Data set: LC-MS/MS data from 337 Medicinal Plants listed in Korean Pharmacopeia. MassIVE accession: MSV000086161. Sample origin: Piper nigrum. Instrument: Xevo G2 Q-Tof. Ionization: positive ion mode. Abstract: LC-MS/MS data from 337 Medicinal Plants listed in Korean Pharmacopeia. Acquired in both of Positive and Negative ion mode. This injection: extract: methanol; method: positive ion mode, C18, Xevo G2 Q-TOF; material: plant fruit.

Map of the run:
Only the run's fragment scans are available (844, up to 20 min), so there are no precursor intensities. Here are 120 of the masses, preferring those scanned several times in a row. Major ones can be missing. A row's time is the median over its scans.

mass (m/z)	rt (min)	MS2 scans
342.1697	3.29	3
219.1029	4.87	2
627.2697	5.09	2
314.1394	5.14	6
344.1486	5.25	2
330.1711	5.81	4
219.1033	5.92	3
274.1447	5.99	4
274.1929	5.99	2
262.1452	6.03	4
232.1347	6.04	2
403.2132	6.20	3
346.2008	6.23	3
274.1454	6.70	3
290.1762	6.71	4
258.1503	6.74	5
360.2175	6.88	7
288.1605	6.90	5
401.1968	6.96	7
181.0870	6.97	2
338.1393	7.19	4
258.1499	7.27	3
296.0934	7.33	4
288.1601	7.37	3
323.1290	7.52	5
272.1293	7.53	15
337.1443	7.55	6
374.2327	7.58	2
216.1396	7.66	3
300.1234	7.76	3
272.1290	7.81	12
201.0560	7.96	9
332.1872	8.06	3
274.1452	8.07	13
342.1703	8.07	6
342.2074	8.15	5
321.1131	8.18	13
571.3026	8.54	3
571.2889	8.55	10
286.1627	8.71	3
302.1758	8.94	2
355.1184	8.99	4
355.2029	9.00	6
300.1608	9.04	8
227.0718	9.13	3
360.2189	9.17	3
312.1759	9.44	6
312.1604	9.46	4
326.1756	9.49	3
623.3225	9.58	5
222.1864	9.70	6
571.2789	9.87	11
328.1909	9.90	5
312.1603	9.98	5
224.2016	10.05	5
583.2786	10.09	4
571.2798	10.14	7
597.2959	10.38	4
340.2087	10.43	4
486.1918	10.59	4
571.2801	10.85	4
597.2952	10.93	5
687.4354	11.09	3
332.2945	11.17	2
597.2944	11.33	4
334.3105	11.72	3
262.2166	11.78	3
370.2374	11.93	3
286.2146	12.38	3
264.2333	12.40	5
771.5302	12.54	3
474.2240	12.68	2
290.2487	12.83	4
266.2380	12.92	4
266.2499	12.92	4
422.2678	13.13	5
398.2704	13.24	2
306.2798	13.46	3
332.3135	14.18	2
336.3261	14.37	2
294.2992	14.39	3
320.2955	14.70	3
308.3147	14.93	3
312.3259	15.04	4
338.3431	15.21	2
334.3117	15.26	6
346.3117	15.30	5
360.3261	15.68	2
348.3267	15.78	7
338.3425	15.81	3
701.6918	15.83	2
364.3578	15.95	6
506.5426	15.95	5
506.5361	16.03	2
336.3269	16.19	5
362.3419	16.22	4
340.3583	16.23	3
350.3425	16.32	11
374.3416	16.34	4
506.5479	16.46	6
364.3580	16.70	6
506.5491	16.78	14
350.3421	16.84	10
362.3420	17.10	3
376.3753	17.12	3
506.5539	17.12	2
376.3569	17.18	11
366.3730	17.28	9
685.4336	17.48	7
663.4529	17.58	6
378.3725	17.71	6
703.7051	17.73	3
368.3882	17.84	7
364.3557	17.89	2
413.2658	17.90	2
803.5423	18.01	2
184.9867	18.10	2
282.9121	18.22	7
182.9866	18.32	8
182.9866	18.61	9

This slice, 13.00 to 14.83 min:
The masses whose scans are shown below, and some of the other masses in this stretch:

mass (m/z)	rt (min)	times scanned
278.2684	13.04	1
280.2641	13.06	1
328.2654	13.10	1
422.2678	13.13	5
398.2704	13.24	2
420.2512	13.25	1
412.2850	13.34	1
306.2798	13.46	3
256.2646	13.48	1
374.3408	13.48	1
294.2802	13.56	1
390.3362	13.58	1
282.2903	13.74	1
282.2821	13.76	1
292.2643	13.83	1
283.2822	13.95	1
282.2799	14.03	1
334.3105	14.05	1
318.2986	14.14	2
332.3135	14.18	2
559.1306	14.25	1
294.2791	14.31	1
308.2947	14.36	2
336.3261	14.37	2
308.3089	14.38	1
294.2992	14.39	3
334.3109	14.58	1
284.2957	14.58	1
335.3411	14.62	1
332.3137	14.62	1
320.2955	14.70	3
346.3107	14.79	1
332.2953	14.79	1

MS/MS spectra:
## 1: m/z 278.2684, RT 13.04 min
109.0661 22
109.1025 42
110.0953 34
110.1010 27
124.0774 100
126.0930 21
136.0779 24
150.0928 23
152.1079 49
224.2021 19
Unknown.

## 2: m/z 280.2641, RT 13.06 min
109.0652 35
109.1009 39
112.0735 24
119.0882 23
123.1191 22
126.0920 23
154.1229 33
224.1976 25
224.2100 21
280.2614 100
By mass alone: 123.1191 C9H15+. Formula candidates: C18H34NO+, score 0.36.

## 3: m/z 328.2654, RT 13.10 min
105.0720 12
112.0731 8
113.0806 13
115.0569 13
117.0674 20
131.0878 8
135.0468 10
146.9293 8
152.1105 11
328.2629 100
Unassigned.

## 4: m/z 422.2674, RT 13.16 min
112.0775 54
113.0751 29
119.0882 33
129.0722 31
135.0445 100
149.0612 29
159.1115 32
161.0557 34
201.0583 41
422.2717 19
By mass alone: 112.0775 C6H10NO+.

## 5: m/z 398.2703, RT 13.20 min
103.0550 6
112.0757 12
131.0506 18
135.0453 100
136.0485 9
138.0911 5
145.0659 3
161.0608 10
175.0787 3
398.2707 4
Tentatively O=C(C=CCCCCCCCCC=Cc1ccc2c(c1)OCO2)N1CCCCC1 or a related isomer (C25H35NO3, [M+H]+). Likely class: Benzodioxoles.
Peaks: 103.0550: C8H7+ | 112.0757: C6H10NO+ | 131.0506: C9H7O+ | 135.0453: C8H7O2+ | 138.0911: C8H12NO+ | 161.0608: C10H9O2+ | 398.2707: C25H36NO3+ precursor
Chance of each structure for C25H35NO3 [M+H]+: O=C(C=CCCCCCCCCC=Cc1ccc2c(c1)OCO2)N1CCCCC1: 35% | CC(C)CCNC(=O)C=CC=CCCCCCCC=Cc1ccc2c(c1)OCO2: 4% | none of these: 61%

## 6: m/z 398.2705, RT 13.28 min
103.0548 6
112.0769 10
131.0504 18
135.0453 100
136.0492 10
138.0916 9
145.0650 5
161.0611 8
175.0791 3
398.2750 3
Tentatively O=C(C=CCCCCCCCCC=Cc1ccc2c(c1)OCO2)N1CCCCC1 or a related isomer (C25H35NO3, [M+H]+). Likely class: Benzodioxoles.
Peaks: 103.0548: C8H7+ | 112.0769: C6H10NO+ | 131.0504: C9H7O+ | 135.0453: C8H7O2+ | 138.0916: C8H12NO+ | 145.0650: C10H9O+ | 161.0611: C10H9O2+ | 398.2750: C25H36NO3+ precursor
Chance of each structure for C25H35NO3 [M+H]+: O=C(C=CCCCCCCCCC=Cc1ccc2c(c1)OCO2)N1CCCCC1: 36% | CC(C)CCNC(=O)C=CC=CCCCCCCC=Cc1ccc2c(c1)OCO2: 4% | none of these: 60%

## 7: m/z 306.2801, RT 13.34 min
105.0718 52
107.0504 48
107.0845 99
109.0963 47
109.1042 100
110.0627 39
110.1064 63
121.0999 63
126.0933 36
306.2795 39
Tentative composition C20H36NO+. Some main peaks are unassigned, so the spectrum may be mixed.

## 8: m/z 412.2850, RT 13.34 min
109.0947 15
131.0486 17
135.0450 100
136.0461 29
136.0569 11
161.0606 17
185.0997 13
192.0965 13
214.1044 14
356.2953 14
Tentatively Brachystamide b, CC(C)CNC(=O)C=CC=CCCCCCCCCC=Cc1ccc2c(c1)OCO2 or a related isomer (C26H37NO3, [M+H]+). Likely class: Benzodioxoles.
Peaks: 131.0486: C9H7O+ | 135.0450: C8H7O2+ | 161.0606: C10H9O2+ | 356.2953: C24H38NO+ (C2O2 lost)
Chance of each structure for C26H37NO3 [M+H]+: Brachystamide b, CC(C)CNC(=O)C=CC=CCCCCCCCCC=Cc1ccc2c(c1)OCO2: 15% | CC(C)CNC(=O)C=CC=CCCCCCCC=CCCc1ccc2c(c1)OCO2: 8% | none of these: 77%

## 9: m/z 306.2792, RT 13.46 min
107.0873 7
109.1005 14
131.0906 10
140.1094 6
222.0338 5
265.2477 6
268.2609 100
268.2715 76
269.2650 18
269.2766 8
Tentative composition C20H36NO+. A better scan would help confirm this.

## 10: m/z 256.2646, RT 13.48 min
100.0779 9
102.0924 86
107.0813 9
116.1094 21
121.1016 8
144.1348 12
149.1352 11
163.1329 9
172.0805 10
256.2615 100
Not annotated.

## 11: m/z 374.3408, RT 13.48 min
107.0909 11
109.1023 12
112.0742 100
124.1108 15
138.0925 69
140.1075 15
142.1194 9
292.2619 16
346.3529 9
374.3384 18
By mass alone: 109.1023 C8H13+.

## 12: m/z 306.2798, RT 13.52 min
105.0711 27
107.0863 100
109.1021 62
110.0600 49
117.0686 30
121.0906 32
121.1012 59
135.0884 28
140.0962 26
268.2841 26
Tentative composition C20H36NO+.

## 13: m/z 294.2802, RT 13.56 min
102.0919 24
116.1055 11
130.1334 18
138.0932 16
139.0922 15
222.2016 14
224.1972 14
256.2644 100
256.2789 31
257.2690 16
Tentative composition C19H36NO+.

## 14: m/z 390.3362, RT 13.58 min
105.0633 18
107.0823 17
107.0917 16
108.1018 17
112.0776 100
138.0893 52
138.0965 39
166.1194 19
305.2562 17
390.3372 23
By mass alone: 112.0776 C6H10NO+.

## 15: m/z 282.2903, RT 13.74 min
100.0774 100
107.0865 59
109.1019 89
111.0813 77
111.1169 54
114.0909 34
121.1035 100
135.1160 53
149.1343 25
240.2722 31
By mass alone: 111.1169 C8H15+, 109.1019 C8H13+.

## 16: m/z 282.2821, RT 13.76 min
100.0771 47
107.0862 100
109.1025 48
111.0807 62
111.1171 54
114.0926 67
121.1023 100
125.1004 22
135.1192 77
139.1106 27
By mass alone: 109.1025 C8H13+.

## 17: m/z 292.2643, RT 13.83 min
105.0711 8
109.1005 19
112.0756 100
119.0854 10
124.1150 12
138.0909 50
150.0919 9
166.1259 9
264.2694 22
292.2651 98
Probably FA 14:2 amide of piperidine, C19H33NO, as [M+H]+.
Peaks: 105.0711: C8H9+ | 109.1005: C8H13+ | 112.0756: C6H10NO+ | 119.0854: C9H11+ | 138.0909: C8H12NO+ | 150.0919: C9H12NO+ | 264.2694: C18H34N+ (CO lost) | 292.2651: C19H34NO+ precursor

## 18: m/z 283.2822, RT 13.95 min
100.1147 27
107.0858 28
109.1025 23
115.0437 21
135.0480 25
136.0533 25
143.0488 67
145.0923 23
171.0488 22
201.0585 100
No annotation.

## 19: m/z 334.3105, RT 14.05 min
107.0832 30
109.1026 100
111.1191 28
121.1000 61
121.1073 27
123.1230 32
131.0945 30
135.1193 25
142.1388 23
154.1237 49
Tentative composition C22H40NO+. Some main peaks are unassigned, so the spectrum may be mixed.

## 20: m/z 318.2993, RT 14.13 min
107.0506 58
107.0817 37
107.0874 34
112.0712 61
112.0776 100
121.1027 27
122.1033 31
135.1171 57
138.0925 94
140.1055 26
By mass alone: 112.0776 C6H10NO+, 107.0874 C8H11+.

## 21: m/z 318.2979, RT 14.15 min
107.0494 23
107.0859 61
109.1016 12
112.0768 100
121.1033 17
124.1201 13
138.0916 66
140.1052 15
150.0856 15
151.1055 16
Formula candidates: C18H40NO3+, score 0.12.

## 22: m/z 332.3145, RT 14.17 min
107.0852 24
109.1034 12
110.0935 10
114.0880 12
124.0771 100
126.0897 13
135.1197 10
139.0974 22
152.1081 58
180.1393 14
Formula candidates: C19H42NO3+, score 0.16.

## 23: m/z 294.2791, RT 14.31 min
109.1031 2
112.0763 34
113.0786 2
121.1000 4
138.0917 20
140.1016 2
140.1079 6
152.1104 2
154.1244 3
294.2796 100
Tentative composition C19H36NO+.
Peaks: 109.1031: C8H13+ | 112.0763: C6H10NO+ | 138.0917: C8H12NO+ | 140.1079: C8H14NO+ | 154.1244: C9H16NO+ | 294.2796: C19H36NO+ precursor

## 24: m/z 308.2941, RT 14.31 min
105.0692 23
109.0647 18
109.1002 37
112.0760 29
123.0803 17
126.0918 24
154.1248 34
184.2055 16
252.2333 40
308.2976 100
Probably FA 16:2 amide of isobutylamine, C20H37NO, as [M+H]+.
Peaks: 105.0692: C8H9+ | 109.0647: C7H9O+ | 112.0760: C6H10NO+ | 123.0803: C8H11O+ | 126.0918: C7H12NO+ | 154.1248: C9H16NO+ | 184.2055: C12H26N+ | 252.2333: C16H30NO+ (C4H8 lost) | 308.2976: C20H38NO+ precursor

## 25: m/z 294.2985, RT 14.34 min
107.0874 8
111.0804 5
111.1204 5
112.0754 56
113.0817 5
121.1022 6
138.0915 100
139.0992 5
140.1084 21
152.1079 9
Not annotated.

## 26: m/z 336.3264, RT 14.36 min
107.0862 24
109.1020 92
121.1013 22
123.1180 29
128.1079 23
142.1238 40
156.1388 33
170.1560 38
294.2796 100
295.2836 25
Likely formula C22H41NO ([M+H]+, ion C22H42NO+).
Peaks: 107.0862: C8H11+ | 109.1020: C8H13+ | 121.1013: C9H13+ | 123.1180: C9H15+ | 128.1079: C7H14NO+ | 142.1238: C8H16NO+ | 156.1388: C9H18NO+ | 170.1560: C10H20NO+ | 294.2796: C19H36NO+ (C3H6 lost)

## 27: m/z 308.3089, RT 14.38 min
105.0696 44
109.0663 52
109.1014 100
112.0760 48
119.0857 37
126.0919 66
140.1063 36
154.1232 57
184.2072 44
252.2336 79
No annotation.

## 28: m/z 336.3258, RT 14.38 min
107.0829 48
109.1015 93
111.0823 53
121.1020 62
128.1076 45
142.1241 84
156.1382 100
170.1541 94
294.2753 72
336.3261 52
Likely formula C22H41NO ([M+H]+, ion C22H42NO+).
Peaks: 109.1015: C8H13+ | 111.0823: C7H11O+ | 121.1020: C9H13+ | 128.1076: C7H14NO+ | 142.1241: C8H16NO+ | 156.1382: C9H18NO+ | 170.1541: C10H20NO+ | 336.3261: C22H42NO+ precursor

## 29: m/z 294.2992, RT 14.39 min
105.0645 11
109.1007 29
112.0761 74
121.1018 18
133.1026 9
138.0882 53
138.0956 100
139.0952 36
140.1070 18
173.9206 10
Unknown.

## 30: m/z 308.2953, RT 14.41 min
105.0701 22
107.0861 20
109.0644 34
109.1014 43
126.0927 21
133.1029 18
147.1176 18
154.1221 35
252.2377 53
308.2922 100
Unassigned.

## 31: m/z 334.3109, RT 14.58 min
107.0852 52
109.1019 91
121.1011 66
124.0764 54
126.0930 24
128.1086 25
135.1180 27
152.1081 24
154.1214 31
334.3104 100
Tentative composition C22H40NO+.
Peaks: 107.0852: C8H11+ | 109.1019: C8H13+ | 121.1011: C9H13+ | 124.0764: C7H10NO+ | 126.0930: C7H12NO+ | 128.1086: C7H14NO+ | 135.1180: C10H15+ | 152.1081: C9H14NO+ | 334.3104: C22H40NO+ precursor

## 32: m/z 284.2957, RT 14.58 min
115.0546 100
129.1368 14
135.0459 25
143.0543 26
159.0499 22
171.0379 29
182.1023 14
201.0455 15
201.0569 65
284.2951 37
Tentative composition C18H38NO+. Some main peaks are unassigned, so the spectrum may be mixed.

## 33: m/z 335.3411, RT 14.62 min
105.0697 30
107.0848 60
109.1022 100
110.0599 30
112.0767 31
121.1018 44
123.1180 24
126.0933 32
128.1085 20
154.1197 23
By mass alone: 126.0933 C7H12NO+, 123.1180 C9H15+, 109.1022 C8H13+.

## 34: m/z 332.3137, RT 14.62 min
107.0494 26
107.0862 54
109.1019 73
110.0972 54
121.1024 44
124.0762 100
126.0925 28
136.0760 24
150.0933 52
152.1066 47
By mass alone: 121.1024 C9H13+, 110.0972 C7H12N+, 109.1019 C8H13+, 107.0862 C8H11+. Formula candidates: C19H42NO3+, score 0.28.

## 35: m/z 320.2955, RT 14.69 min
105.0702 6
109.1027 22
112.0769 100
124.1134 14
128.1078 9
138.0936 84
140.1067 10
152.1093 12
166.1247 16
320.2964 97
Tentatively the lipid FA 16:2 amide of piperidine (C21H37NO, [M+H]+).
Peaks: 105.0702: C8H9+ | 109.1027: C8H13+ | 112.0769: C6H10NO+ | 124.1134: C8H14N+ | 128.1078: C7H14NO+ | 138.0936: C8H12NO+ | 140.1067: C8H14NO+ | 152.1093: C9H14NO+ | 166.1247: C10H16NO+ | 320.2964: C21H38NO+ precursor

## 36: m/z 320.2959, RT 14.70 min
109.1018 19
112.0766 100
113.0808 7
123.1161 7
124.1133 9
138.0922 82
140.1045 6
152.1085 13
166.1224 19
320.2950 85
Tentatively the lipid FA 16:2 amide of piperidine (C21H37NO, [M+H]+).
Peaks: 109.1018: C8H13+ | 112.0766: C6H10NO+ | 124.1133: C8H14N+ | 138.0922: C8H12NO+ | 152.1085: C9H14NO+ | 166.1224: C10H16NO+ | 320.2950: C21H38NO+ precursor

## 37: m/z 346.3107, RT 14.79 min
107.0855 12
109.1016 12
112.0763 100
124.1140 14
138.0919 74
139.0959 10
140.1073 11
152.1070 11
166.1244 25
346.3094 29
Likely formula C23H39NO ([M+H]+, ion C23H40NO+). Likely class: Piperidines.
Peaks: 107.0855: C8H11+ | 109.1016: C8H13+ | 112.0763: C6H10NO+ | 124.1140: C8H14N+ | 138.0919: C8H12NO+ | 140.1073: C8H14NO+ | 152.1070: C9H14NO+ | 166.1244: C10H16NO+ | 346.3094: C23H40NO+ precursor

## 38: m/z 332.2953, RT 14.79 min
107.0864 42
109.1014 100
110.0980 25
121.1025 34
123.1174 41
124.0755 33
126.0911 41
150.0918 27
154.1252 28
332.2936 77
Formula candidates: C22H38NO+, score 0.77. Top candidate: [M+H]+ of C22H37NO. Under C22H38NO+: peaks explained: 150.0918 C9H12NO+, 126.0911 C7H12NO+, 124.0755 C7H10NO+, 123.1174 C9H15+, 121.1025 C9H13+, 110.0980 C7H12N+, 109.1014 C8H13+, 107.0864 C8H11+.

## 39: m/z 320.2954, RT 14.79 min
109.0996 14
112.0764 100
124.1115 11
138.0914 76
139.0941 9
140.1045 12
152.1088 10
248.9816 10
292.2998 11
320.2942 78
Tentatively the lipid FA 16:2 amide of piperidine (C21H37NO, [M+H]+).
Peaks: 112.0764: C6H10NO+ | 124.1115: C8H14N+ | 138.0914: C8H12NO+ | 152.1088: C9H14NO+ | 292.2998: C20H38N+ (CO lost) | 320.2942: C21H38NO+ precursor

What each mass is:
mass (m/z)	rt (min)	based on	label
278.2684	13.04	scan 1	no label
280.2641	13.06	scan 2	no label
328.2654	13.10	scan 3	no label
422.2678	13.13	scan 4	no label
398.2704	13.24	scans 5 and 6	tentatively O=C(C=CCCCCCCCCC=Cc1ccc2c(c1)OCO2)N1CCCCC1 or an isomer, C25H35NO3 [M+H]+
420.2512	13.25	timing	probably [M+Na]+ of the molecule that gives 398.2704 (tentatively O=C(C=CCCCCCCCCC=Cc1ccc2c(c1)OCO2)N1CCCCC1 or an isomer)
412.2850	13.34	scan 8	tentatively Brachystamide b or an isomer, C26H37NO3 [M+H]+
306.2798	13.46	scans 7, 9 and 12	tentatively C20H36NO+ (the spectrum may be mixed)
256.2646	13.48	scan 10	no label
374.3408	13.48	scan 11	no label
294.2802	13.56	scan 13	tentatively C19H36NO+
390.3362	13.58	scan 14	no label
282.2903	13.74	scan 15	no label
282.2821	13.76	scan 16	no label
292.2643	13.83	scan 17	likely FA 14:2 amide of piperidine, C19H33NO [M+H]+
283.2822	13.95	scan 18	no label
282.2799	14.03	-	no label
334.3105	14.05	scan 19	tentatively C22H40NO+ (the spectrum may be mixed)
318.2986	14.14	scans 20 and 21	no label
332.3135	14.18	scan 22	no label
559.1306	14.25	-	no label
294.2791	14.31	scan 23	tentatively C19H36NO+
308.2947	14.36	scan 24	likely FA 16:2 amide of isobutylamine, C20H37NO [M+H]+
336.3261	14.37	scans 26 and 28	probably C22H41NO [M+H]+
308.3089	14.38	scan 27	no label
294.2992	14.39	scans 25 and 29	no label
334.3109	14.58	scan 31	tentatively C22H40NO+
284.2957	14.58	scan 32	tentatively C18H38NO+ (the spectrum may be mixed)
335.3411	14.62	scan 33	no label
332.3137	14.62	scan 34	no label
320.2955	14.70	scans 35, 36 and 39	tentatively FA 16:2 amide of piperidine, C21H37NO [M+H]+
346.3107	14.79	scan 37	probably C23H39NO [M+H]+
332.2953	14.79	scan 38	no label

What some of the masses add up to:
- At 13.24 min, 2 masses probably come from one molecule, tentatively O=C(C=CCCCCCCCCC=Cc1ccc2c(c1)OCO2)N1CCCCC1 or an isomer (C25H35NO3): 398.2704 [M+H]+ and 420.2512 [M+Na]+.